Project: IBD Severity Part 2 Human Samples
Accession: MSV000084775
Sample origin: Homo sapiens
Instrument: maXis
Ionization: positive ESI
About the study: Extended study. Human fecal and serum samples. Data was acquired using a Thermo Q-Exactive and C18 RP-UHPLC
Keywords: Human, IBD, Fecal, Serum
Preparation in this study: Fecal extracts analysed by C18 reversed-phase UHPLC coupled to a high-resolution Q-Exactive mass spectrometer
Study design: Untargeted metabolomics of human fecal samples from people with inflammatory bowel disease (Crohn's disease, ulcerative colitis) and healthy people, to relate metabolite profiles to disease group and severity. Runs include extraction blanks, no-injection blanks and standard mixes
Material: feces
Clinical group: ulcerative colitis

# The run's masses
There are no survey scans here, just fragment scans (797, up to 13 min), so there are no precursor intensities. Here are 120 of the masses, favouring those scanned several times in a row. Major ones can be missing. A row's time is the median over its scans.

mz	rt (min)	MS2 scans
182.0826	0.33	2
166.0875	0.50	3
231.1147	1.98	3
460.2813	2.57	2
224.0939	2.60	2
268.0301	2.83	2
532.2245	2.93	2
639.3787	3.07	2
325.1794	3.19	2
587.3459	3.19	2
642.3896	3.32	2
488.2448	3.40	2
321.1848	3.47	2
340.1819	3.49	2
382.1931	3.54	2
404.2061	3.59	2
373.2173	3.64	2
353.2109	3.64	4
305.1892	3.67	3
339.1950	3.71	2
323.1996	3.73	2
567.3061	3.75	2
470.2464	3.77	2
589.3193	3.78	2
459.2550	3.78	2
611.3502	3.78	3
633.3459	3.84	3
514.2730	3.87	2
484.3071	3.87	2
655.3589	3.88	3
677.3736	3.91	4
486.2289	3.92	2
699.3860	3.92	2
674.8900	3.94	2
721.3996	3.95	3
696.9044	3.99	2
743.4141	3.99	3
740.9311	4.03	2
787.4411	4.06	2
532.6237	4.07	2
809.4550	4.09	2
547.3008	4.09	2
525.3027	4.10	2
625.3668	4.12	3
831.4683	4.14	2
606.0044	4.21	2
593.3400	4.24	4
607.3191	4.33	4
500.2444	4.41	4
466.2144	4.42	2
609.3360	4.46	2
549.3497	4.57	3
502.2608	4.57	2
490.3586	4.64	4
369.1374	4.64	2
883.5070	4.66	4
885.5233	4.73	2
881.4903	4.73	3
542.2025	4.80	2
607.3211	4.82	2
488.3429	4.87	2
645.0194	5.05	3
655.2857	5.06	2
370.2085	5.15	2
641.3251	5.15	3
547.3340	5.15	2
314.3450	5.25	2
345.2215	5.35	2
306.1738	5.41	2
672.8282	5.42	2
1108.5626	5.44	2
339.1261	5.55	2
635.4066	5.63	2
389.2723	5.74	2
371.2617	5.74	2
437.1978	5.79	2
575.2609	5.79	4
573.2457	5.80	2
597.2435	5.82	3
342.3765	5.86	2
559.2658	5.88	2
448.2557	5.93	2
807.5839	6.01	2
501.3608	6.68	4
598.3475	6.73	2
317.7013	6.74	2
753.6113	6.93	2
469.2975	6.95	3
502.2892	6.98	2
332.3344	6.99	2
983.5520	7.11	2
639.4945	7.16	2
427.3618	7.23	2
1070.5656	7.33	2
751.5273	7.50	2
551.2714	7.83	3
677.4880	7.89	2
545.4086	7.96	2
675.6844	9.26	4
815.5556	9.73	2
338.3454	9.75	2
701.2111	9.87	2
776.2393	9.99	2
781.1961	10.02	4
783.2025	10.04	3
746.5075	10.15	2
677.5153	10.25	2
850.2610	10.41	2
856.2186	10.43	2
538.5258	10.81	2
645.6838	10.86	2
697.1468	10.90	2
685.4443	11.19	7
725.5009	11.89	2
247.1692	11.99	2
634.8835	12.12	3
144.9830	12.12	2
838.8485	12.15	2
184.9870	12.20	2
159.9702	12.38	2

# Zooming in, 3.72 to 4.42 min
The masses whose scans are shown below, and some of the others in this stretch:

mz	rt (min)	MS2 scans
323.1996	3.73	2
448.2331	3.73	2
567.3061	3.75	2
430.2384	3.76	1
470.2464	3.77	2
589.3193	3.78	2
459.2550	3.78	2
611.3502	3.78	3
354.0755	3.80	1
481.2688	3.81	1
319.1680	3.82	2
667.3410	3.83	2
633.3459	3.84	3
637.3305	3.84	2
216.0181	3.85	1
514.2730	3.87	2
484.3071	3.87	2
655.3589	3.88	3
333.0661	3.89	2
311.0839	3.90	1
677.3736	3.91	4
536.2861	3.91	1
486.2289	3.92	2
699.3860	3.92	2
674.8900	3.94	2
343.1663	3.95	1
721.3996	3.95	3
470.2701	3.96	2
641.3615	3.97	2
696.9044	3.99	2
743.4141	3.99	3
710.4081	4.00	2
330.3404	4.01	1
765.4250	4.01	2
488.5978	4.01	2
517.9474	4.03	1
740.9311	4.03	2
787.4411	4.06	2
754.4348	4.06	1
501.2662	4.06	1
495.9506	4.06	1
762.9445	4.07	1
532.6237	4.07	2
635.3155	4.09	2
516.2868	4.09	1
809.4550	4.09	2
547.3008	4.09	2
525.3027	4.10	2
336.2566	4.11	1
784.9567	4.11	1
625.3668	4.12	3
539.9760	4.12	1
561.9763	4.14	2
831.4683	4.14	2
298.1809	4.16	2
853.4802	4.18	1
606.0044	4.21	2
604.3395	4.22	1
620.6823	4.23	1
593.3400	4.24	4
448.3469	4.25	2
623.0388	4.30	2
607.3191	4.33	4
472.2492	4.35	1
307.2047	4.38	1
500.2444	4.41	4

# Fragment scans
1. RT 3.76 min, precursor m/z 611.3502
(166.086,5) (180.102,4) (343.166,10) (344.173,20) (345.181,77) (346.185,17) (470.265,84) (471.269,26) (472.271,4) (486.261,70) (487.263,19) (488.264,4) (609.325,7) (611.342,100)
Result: C33H47N4O7+; most likely C33H46N4O7 as [M+H]+. No structure assigned. A better scan would help confirm this. Estimated probability 0.85.
Peaks: m/z 166.086 C9H12NO2+; m/z 180.102 C10H14NO2+; m/z 344.173 C22H22N3O+; m/z 611.342 C33H47N4O7+ precursor
Possible structures for C33H46N4O7 [M+H]+ (probability): CCC1C(C=C2NC(Cc3[nH]c(CC4NC(=O)C(C(C)O)=C4C)c(C)c3CCC(=O)O)=C(CCC(=O)O)C2C)NC(=O)C1C: 6%; CC=C1C(O)NC(Cc2[nH]c(C=c3[nH]c(=C(O)C4NC(=O)C(C)C4CC)c(C)c3CCC(=O)O)c(CCC(=O)O)c2C)C1C: 4%; something else: 90%

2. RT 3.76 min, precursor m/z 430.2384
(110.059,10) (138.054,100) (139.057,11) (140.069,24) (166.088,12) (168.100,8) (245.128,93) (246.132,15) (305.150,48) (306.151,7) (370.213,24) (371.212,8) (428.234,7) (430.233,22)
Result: C23H32N3O5+; most likely C23H31N3O5 as [M+H]+. No structure assigned. Estimated probability 0.83.
Peaks: m/z 110.059 C6H8NO+; m/z 138.054 C7H8NO2+; m/z 140.069 C7H10NO2+; m/z 168.100 C9H14NO2+; m/z 245.128 C14H17N2O2+; m/z 370.213 C21H28N3O3+ (C2H4O2 lost); m/z 430.233 C23H32N3O5+ precursor

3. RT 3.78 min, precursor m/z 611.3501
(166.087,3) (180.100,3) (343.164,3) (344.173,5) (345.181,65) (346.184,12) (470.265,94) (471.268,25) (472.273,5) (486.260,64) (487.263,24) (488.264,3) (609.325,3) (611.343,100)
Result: Tentative composition C33H47N4O7+. Estimated probability 0.64.
Peaks: m/z 344.173 C22H22N3O+; m/z 611.343 C33H47N4O7+ precursor

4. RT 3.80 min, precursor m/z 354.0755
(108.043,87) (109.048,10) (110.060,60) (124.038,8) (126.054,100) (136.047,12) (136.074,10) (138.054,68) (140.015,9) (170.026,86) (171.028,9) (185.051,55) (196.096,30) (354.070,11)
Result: Likely 4'-O-Demethyl pantoprazole sulfide, COc1c(CSc2nc3ccc(OC(F)F)cc3[nH]2)[nH]ccc1=O (C15H13F2N3O3S, [M+H]+). Estimated probability 0.83. Class: Benzimidazoles.
Possible structures for C15H13F2N3O3S [M+H]+ (probability): 4'-O-Demethyl pantoprazole sulfide, COc1c(CSc2nc3ccc(OC(F)F)cc3[nH]2)[nH]ccc1=O: 83%; something else: 17%

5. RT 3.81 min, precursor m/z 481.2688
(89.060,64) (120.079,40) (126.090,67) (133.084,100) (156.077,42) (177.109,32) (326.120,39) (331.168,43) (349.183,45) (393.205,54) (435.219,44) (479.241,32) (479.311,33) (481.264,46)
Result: Likely decaethylene glycol, OCCOCCOCCOCCOCCOCCOCCOCCOCCOCCO (C20H42O11, [M+Na]+). A better scan would help confirm this. Estimated probability 0.76.
Peaks: m/z 89.060 C4H9O2+ (piece *CCOCCO); m/z 133.084 C6H13O3+ (piece *CCOCCOCCO); m/z 177.109 C8H17O4+ (piece *CCOCCOCCOCCO); m/z 331.168 C14H28NaO7+; m/z 349.183 C14H30NaO8+; m/z 435.219 C18H36NaO10+ (C2H6O lost); m/z 481.264 C20H42NaO11+ precursor
Possible structures for C20H42O11 [M+Na]+ (probability): decaethylene glycol, OCCOCCOCCOCCOCCOCCOCCOCCOCCOCCO: 76%; something else: 24%

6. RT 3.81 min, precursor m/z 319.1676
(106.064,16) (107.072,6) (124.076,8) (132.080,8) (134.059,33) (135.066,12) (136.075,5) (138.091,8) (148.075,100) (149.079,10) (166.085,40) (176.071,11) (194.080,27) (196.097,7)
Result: C17H23N2O4+; most likely C17H22N2O4 as [M+H]+. No structure assigned. Estimated probability 0.85.
Peaks: m/z 106.064 C7H8N+; m/z 124.076 C7H10NO+; m/z 132.080 C9H10N+; m/z 134.059 C8H8NO+; m/z 136.075 C8H10NO+; m/z 138.091 C8H12NO+; m/z 148.075 C9H10NO+; m/z 166.085 C9H12NO2+; m/z 176.071 C10H10NO2+; m/z 194.080 C10H12NO3+; m/z 196.097 C10H14NO3+

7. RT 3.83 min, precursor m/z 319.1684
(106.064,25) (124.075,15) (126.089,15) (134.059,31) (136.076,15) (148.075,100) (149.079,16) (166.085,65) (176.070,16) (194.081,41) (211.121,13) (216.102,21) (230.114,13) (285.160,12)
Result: C17H23N2O4+; most likely C17H22N2O4 as [M+H]+. No structure assigned. A better scan would help confirm this. Estimated probability 0.81.
Peaks: m/z 106.064 C7H8N+; m/z 124.075 C7H10NO+; m/z 126.089 C7H12NO+; m/z 134.059 C8H8NO+; m/z 136.076 C8H10NO+; m/z 148.075 C9H10NO+; m/z 166.085 C9H12NO2+; m/z 176.070 C10H10NO2+; m/z 194.081 C10H12NO3+; m/z 211.121 C14H15N2+; m/z 216.102 C13H14NO2+; m/z 230.114 C14H16NO2+ (C3H7NO2 lost)

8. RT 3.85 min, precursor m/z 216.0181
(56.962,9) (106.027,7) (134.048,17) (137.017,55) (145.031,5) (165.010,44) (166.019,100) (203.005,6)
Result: Reads as calcium adduct ion (CaC9H8N2O2+). Estimated probability 0.63.

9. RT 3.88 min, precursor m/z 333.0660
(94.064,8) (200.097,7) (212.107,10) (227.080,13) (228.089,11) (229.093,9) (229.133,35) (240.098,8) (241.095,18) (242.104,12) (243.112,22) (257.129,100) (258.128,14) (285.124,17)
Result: The ion is C12H14N4NaO4S+. This ion alone may not settle the call. Some main peaks are unassigned, so the spectrum may be mixed.

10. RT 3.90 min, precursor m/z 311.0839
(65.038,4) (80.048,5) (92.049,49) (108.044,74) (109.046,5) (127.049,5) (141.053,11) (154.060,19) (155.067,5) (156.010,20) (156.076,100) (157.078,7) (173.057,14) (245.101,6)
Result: [M+H]+ of C12H14N4O4S; best candidate, uncertain: Sulfadimethoxine, COc1cc(NS(=O)(=O)c2ccc(N)cc2)nc(OC)n1. A better scan would help confirm this. Estimated probability 0.68.
Peaks: m/z 65.038 C5H5+; m/z 80.048 C5H6N+; m/z 92.049 C6H6N+; m/z 108.044 C6H6NO+; m/z 127.049 C5H7N2O2+; m/z 141.053 C7H9O3+; m/z 154.060 C6H8N3O2+; m/z 156.010 C6H6NO2S+; m/z 156.076 C6H10N3O2+; m/z 245.101 C12H13N4O2+ (H2O2S lost)
Possible structures for C12H14N4O4S [M+H]+ (probability): Sulfadimethoxine, COc1cc(NS(=O)(=O)c2ccc(N)cc2)nc(OC)n1: 68%; Sulfadoxine, COc1ncnc(NS(=O)(=O)c2ccc(N)cc2)c1OC: 7%; sulphamoprine, COc1cc(OC)nc(NS(=O)(=O)c2ccc(N)cc2)n1: 5%; something else: 20%

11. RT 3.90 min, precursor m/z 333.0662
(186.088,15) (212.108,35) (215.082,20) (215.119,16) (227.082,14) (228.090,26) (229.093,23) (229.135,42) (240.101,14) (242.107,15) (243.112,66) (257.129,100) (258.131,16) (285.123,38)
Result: Elutes with scan 10, and the two masses fit one molecule, C12H14N4O4S, as [M+H]+ there and [M+Na]+ here. That would make the ion C12H14N4NaO4S+.

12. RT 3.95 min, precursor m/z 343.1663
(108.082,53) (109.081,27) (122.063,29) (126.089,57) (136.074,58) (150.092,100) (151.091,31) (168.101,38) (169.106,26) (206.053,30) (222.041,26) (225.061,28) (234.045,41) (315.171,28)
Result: C17H24N2NaO4+; most likely C17H24N2O4 as [M+Na]+. No structure assigned. This ion alone may not settle the call. Estimated probability 0.72.
Peaks: m/z 108.082 C7H10N+; m/z 126.089 C5H13NNaO+; m/z 150.092 C9H12NO+; m/z 168.101 C9H14NO2+; m/z 225.061 C11H10N2NaO2+

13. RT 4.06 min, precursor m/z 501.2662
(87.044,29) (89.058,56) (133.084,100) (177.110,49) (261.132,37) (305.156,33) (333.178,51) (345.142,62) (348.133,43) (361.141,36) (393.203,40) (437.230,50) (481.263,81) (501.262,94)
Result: Tentative composition C27H42NaO5S+. This ion alone may not settle the call. Estimated probability 0.60.
Peaks: m/z 87.044 C4H7O2+; m/z 261.132 C16H21OS+; m/z 501.262 C27H42NaO5S+ precursor

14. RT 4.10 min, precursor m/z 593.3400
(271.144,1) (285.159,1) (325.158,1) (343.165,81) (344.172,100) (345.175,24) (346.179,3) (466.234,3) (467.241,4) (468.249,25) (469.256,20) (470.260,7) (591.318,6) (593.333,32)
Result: C33H45N4O6+; most likely C33H44N4O6 as [M+H]+. No structure assigned. Estimated probability 0.88.
Peaks: m/z 344.172 C22H22N3O+; m/z 467.241 C28H35O6+; m/z 469.256 C28H37O6+; m/z 593.333 C33H45N4O6+ precursor
Possible structures for C33H44N4O6 [M+H]+ (probability): CCC1=C(C)C(=O)NC1CC1=NC(=Cc2[nH]c(CC3NC(=O)C(CC)C3C)c(C)c2CCC(=O)O)C(CCC(=O)O)=C1C (in silico): 12%; CCC=C(C)C(Cc1[nH]c(C=C2N=C(CC3NC(=O)C(C)=C3CC)C(C)=C2CCC(=O)O)c(CCC(=O)O)c1C)NC=O: 4%; something else: 84%

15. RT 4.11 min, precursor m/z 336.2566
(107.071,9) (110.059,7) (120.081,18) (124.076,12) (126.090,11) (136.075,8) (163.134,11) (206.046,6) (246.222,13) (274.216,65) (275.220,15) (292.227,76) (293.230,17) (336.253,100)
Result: Tentative composition C20H34NO3+. A better scan would help confirm this. Estimated probability 0.83.
Peaks: m/z 107.071 C4H11O3+; m/z 110.059 C6H8NO+; m/z 120.081 C8H10N+; m/z 124.076 C7H10NO+; m/z 126.090 C7H12NO+; m/z 136.075 C8H10NO+; m/z 246.222 C17H28N+ (C3H6O3 lost); m/z 274.216 C18H28NO+ (C2H6O2 lost); m/z 292.227 C18H30NO2+ (C2H4O lost); m/z 336.253 C20H34NO3+ precursor

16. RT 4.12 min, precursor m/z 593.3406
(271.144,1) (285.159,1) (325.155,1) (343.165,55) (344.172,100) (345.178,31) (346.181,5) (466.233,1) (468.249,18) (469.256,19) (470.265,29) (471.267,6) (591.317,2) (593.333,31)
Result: C33H45N4O6+; most likely C33H44N4O6 as [M+H]+. No structure assigned. Estimated probability 0.88.
Peaks: m/z 344.172 C22H22N3O+; m/z 469.256 C28H37O6+; m/z 593.333 C33H45N4O6+ precursor
Possible structures for C33H44N4O6 [M+H]+ (probability): CCC1=C(C)C(=O)NC1CC1=NC(=Cc2[nH]c(CC3NC(=O)C(CC)C3C)c(C)c2CCC(=O)O)C(CCC(=O)O)=C1C (in silico): 12%; CCC=C(C)C(Cc1[nH]c(C=C2N=C(CC3NC(=O)C(C)=C3CC)C(C)=C2CCC(=O)O)c(CCC(=O)O)c1C)NC=O: 4%; something else: 84%

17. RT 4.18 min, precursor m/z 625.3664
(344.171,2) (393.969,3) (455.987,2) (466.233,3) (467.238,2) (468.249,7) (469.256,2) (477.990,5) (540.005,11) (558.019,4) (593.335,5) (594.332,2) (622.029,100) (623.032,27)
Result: The ion is C34H49N4O7+. A better scan would help confirm this. Some main peaks are unassigned, so the spectrum may be mixed.

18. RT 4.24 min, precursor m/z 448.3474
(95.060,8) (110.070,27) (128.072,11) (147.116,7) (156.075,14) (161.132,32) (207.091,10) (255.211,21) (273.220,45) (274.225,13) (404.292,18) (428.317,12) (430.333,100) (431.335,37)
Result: Tentative composition C27H46NO4+. Estimated probability 0.56.
Peaks: m/z 128.072 C6H10NO2+; m/z 147.116 C11H15+; m/z 161.132 C12H17+; m/z 255.211 C19H27+; m/z 273.220 C19H29O+; m/z 430.333 C27H44NO3+ (H2O lost)

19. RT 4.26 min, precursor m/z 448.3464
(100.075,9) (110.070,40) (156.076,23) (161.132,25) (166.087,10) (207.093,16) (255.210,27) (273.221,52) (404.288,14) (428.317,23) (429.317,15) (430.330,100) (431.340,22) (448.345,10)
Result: Tentative composition C27H46NO4+. Estimated probability 0.66.
Peaks: m/z 100.075 C5H10NO+; m/z 161.132 C12H17+; m/z 166.087 C9H12NO2+; m/z 255.210 C19H27+; m/z 273.221 C19H29O+; m/z 430.330 C27H44NO3+ (H2O lost)

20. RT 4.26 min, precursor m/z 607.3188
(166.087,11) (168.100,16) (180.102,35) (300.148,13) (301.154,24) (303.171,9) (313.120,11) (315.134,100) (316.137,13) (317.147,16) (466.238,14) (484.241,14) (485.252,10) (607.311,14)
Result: C33H43N4O7+; most likely C33H42N4O7 as [M+H]+. No structure assigned. Estimated probability 0.82. Class: Tetrapyrroles and derivatives. A better scan would help confirm this.
Peaks: m/z 166.087 C9H12NO2+; m/z 168.100 C9H14NO2+; m/z 180.102 C10H14NO2+; m/z 300.148 C20H18N3+; m/z 466.238 C31H32NO3+; m/z 607.311 C33H43N4O7+ precursor

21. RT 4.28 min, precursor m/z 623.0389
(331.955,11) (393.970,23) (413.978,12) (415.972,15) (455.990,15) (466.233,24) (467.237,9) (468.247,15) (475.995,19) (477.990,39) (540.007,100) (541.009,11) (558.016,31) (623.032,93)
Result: Reads as inorganic or metal-containing ion. A better scan would help confirm this. Estimated probability 0.78.

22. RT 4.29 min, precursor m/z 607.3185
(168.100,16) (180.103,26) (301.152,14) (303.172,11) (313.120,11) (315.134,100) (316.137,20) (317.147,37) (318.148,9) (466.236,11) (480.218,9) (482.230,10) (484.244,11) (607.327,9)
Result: C33H43N4O7+; most likely C33H42N4O7 as [M+H]+. No structure assigned. A better scan would help confirm this. Estimated probability 0.81.
Peaks: m/z 168.100 C9H14NO2+; m/z 180.103 C10H14NO2+; m/z 480.218 C31H30NO4+

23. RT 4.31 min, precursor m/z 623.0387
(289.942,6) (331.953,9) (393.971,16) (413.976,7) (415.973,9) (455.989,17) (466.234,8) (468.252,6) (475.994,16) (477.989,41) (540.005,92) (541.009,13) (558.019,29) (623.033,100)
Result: Reads as inorganic or metal-containing ion. A better scan would help confirm this. Estimated probability 0.75.

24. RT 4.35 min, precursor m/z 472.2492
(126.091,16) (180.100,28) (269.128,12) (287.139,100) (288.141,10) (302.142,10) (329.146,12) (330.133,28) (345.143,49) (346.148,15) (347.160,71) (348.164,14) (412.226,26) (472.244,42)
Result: C25H34N3O6+; most likely C25H33N3O6 as [M+H]+. No structure assigned. Estimated probability 0.89.
Peaks: m/z 126.091 C7H12NO+; m/z 180.100 C10H14NO2+; m/z 269.128 C16H17N2O2+; m/z 287.139 C16H19N2O3+; m/z 329.146 C18H21N2O4+; m/z 330.133 C18H20NO5+; m/z 472.244 C25H34N3O6+ precursor

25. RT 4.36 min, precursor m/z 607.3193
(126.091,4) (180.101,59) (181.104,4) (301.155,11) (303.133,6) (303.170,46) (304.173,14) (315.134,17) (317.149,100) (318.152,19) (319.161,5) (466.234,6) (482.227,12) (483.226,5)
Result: Tentative composition C33H43N4O7+. A better scan would help confirm this. Estimated probability 0.68.
Peaks: m/z 126.091 C7H12NO+; m/z 180.101 C10H14NO2+

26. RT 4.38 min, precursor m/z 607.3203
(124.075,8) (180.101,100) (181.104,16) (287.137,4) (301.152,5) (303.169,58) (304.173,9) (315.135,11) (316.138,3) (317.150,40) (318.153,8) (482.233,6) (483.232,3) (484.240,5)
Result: C33H43N4O7+; most likely C33H42N4O7 as [M+H]+. No structure assigned. Estimated probability 0.87.
Peaks: m/z 124.075 C7H10NO+; m/z 180.101 C10H14NO2+; m/z 482.233 C31H32NO4+

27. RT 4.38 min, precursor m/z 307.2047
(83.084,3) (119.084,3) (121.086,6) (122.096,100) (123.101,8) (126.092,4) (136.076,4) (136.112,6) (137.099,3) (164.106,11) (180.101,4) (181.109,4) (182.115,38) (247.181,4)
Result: Tentative composition C17H27N2O3+. Estimated probability 0.51.
Peaks: m/z 121.086 C5H13O3+; m/z 122.096 C8H12N+; m/z 136.112 C9H14N+; m/z 164.106 C10H14NO+; m/z 182.115 C10H16NO2+; m/z 247.181 C15H23N2O+ (C2H4O2 lost)

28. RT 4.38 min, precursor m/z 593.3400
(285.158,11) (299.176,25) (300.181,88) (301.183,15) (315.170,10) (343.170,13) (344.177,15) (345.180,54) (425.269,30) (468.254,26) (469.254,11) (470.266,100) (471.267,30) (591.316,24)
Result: C33H45N4O6+; most likely C33H44N4O6 as [M+H]+. No structure assigned. A better scan would help confirm this. Estimated probability 0.90.
Peaks: m/z 285.158 C17H21N2O2+; m/z 343.170 C24H23O2+; m/z 468.254 C31H34NO3+; m/z 469.254 C28H37O6+
Possible structures for C33H44N4O6 [M+H]+ (probability): Urobilinogen, CCC1=C(C)C(Cc2[nH]c(Cc3[nH]c(CC4NC(=O)C(C)=C4CC)c(C)c3CCC(=O)O)c(CCC(=O)O)c2C)NC1=O: 44%; CCC=C(C)C(Cc1[nH]c(C=C2N=C(CC3NC(=O)C(C)=C3CC)C(C)=C2CCC(=O)O)c(CCC(=O)O)c1C)NC=O: 3%; something else: 53%

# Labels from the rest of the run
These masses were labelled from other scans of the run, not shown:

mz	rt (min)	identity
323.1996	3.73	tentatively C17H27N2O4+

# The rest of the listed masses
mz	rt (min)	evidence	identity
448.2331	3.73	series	likely an ethoxylated polymer, in a series 44.026 Da apart in neutral mass
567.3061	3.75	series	likely an ethoxylated polymer, in a series 44.026 Da apart in neutral mass
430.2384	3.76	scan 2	probably C23H31N3O5 [M+H]+
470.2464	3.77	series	likely an ethoxylated polymer, in a series 44.026 Da apart in neutral mass
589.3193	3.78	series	likely an ethoxylated polymer, in a series 44.026 Da apart in neutral mass
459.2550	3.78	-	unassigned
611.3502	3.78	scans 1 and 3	probably C33H46N4O7 [M+H]+
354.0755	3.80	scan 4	likely 4'-O-Demethyl pantoprazole sulfide, C15H13F2N3O3S [M+H]+
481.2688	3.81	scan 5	likely decaethylene glycol, C20H42O11 [M+Na]+, usually a lab contaminant
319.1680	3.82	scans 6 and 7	probably C17H22N2O4 [M+H]+
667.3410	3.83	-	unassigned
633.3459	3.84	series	likely an ethoxylated polymer, in a series 44.026 Da apart in neutral mass
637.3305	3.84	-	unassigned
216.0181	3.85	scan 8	probably a calcium adduct ion
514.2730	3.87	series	likely an ethoxylated polymer, in a series 44.026 Da apart in neutral mass
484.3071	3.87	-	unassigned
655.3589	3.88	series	likely an ethoxylated polymer, in a series 44.026 Da apart in neutral mass
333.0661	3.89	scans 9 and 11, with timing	probably [M+Na]+ of the molecule that gives 311.0839 (tentatively Sulfadimethoxine), often an added standard
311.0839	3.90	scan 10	tentatively Sulfadimethoxine, C12H14N4O4S [M+H]+, often an added standard
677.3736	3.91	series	likely an ethoxylated polymer, in a series 44.026 Da apart in neutral mass
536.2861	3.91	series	likely an ethoxylated polymer, in a series 44.026 Da apart in neutral mass
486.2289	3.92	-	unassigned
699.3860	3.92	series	likely an ethoxylated polymer, in a series 44.026 Da apart in neutral mass
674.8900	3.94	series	likely an ethoxylated polymer, in a series 44.026 Da apart in neutral mass
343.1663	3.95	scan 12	probably C17H24N2O4 [M+Na]+
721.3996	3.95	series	likely an ethoxylated polymer, in a series 44.026 Da apart in neutral mass
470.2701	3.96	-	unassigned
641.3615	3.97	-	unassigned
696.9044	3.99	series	likely an ethoxylated polymer, in a series 44.026 Da apart in neutral mass
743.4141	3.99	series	likely an ethoxylated polymer, in a series 44.026 Da apart in neutral mass
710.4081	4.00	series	likely an ethoxylated polymer, in a series 44.026 Da apart in neutral mass
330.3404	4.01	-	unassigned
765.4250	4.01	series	likely an ethoxylated polymer, in a series 44.026 Da apart in neutral mass
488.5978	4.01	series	likely an ethoxylated polymer, in a series 44.026 Da apart in neutral mass
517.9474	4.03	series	likely an ethoxylated polymer, in a series 44.026 Da apart in neutral mass
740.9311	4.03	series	likely an ethoxylated polymer, in a series 44.026 Da apart in neutral mass
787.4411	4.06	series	likely an ethoxylated polymer, in a series 44.026 Da apart in neutral mass
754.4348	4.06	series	likely an ethoxylated polymer, in a series 44.026 Da apart in neutral mass
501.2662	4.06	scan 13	tentatively C27H42NaO5S+, in a PEG-type series, so probably a contaminant
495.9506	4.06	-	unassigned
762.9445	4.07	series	likely an ethoxylated polymer, in a series 44.026 Da apart in neutral mass
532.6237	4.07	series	likely an ethoxylated polymer, in a series 44.026 Da apart in neutral mass
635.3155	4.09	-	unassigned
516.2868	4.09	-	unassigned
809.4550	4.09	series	likely an ethoxylated polymer, in a series 44.026 Da apart in neutral mass
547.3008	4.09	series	likely an ethoxylated polymer, in a series 44.026 Da apart in neutral mass
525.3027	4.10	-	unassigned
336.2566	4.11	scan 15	tentatively C20H34NO3+
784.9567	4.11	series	likely an ethoxylated polymer, in a series 44.026 Da apart in neutral mass
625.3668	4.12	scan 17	probably C34H49N4O7+ (the spectrum may be mixed)
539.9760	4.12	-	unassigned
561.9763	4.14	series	likely an ethoxylated polymer, in a series 44.026 Da apart in neutral mass
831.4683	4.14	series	likely an ethoxylated polymer, in a series 44.026 Da apart in neutral mass
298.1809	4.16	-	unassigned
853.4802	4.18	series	likely an ethoxylated polymer, in a series 44.026 Da apart in neutral mass
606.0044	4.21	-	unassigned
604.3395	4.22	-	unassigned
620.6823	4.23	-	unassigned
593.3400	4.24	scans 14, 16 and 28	probably C33H44N4O6 [M+H]+
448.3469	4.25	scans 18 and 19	tentatively C27H46NO4+
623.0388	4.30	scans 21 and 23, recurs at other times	probably an inorganic or metal-containing ion (perhaps background, or a peak's tail)
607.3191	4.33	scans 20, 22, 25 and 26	probably C33H42N4O7 [M+H]+
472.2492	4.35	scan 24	probably C25H33N3O6 [M+H]+
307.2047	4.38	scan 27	tentatively C17H27N2O3+
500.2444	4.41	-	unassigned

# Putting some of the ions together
- At 3.90 min, 2 masses probably come from one molecule, tentatively Sulfadimethoxine (C12H14N4O4S), often an added standard: 311.0839 [M+H]+ and 333.0661 [M+Na]+.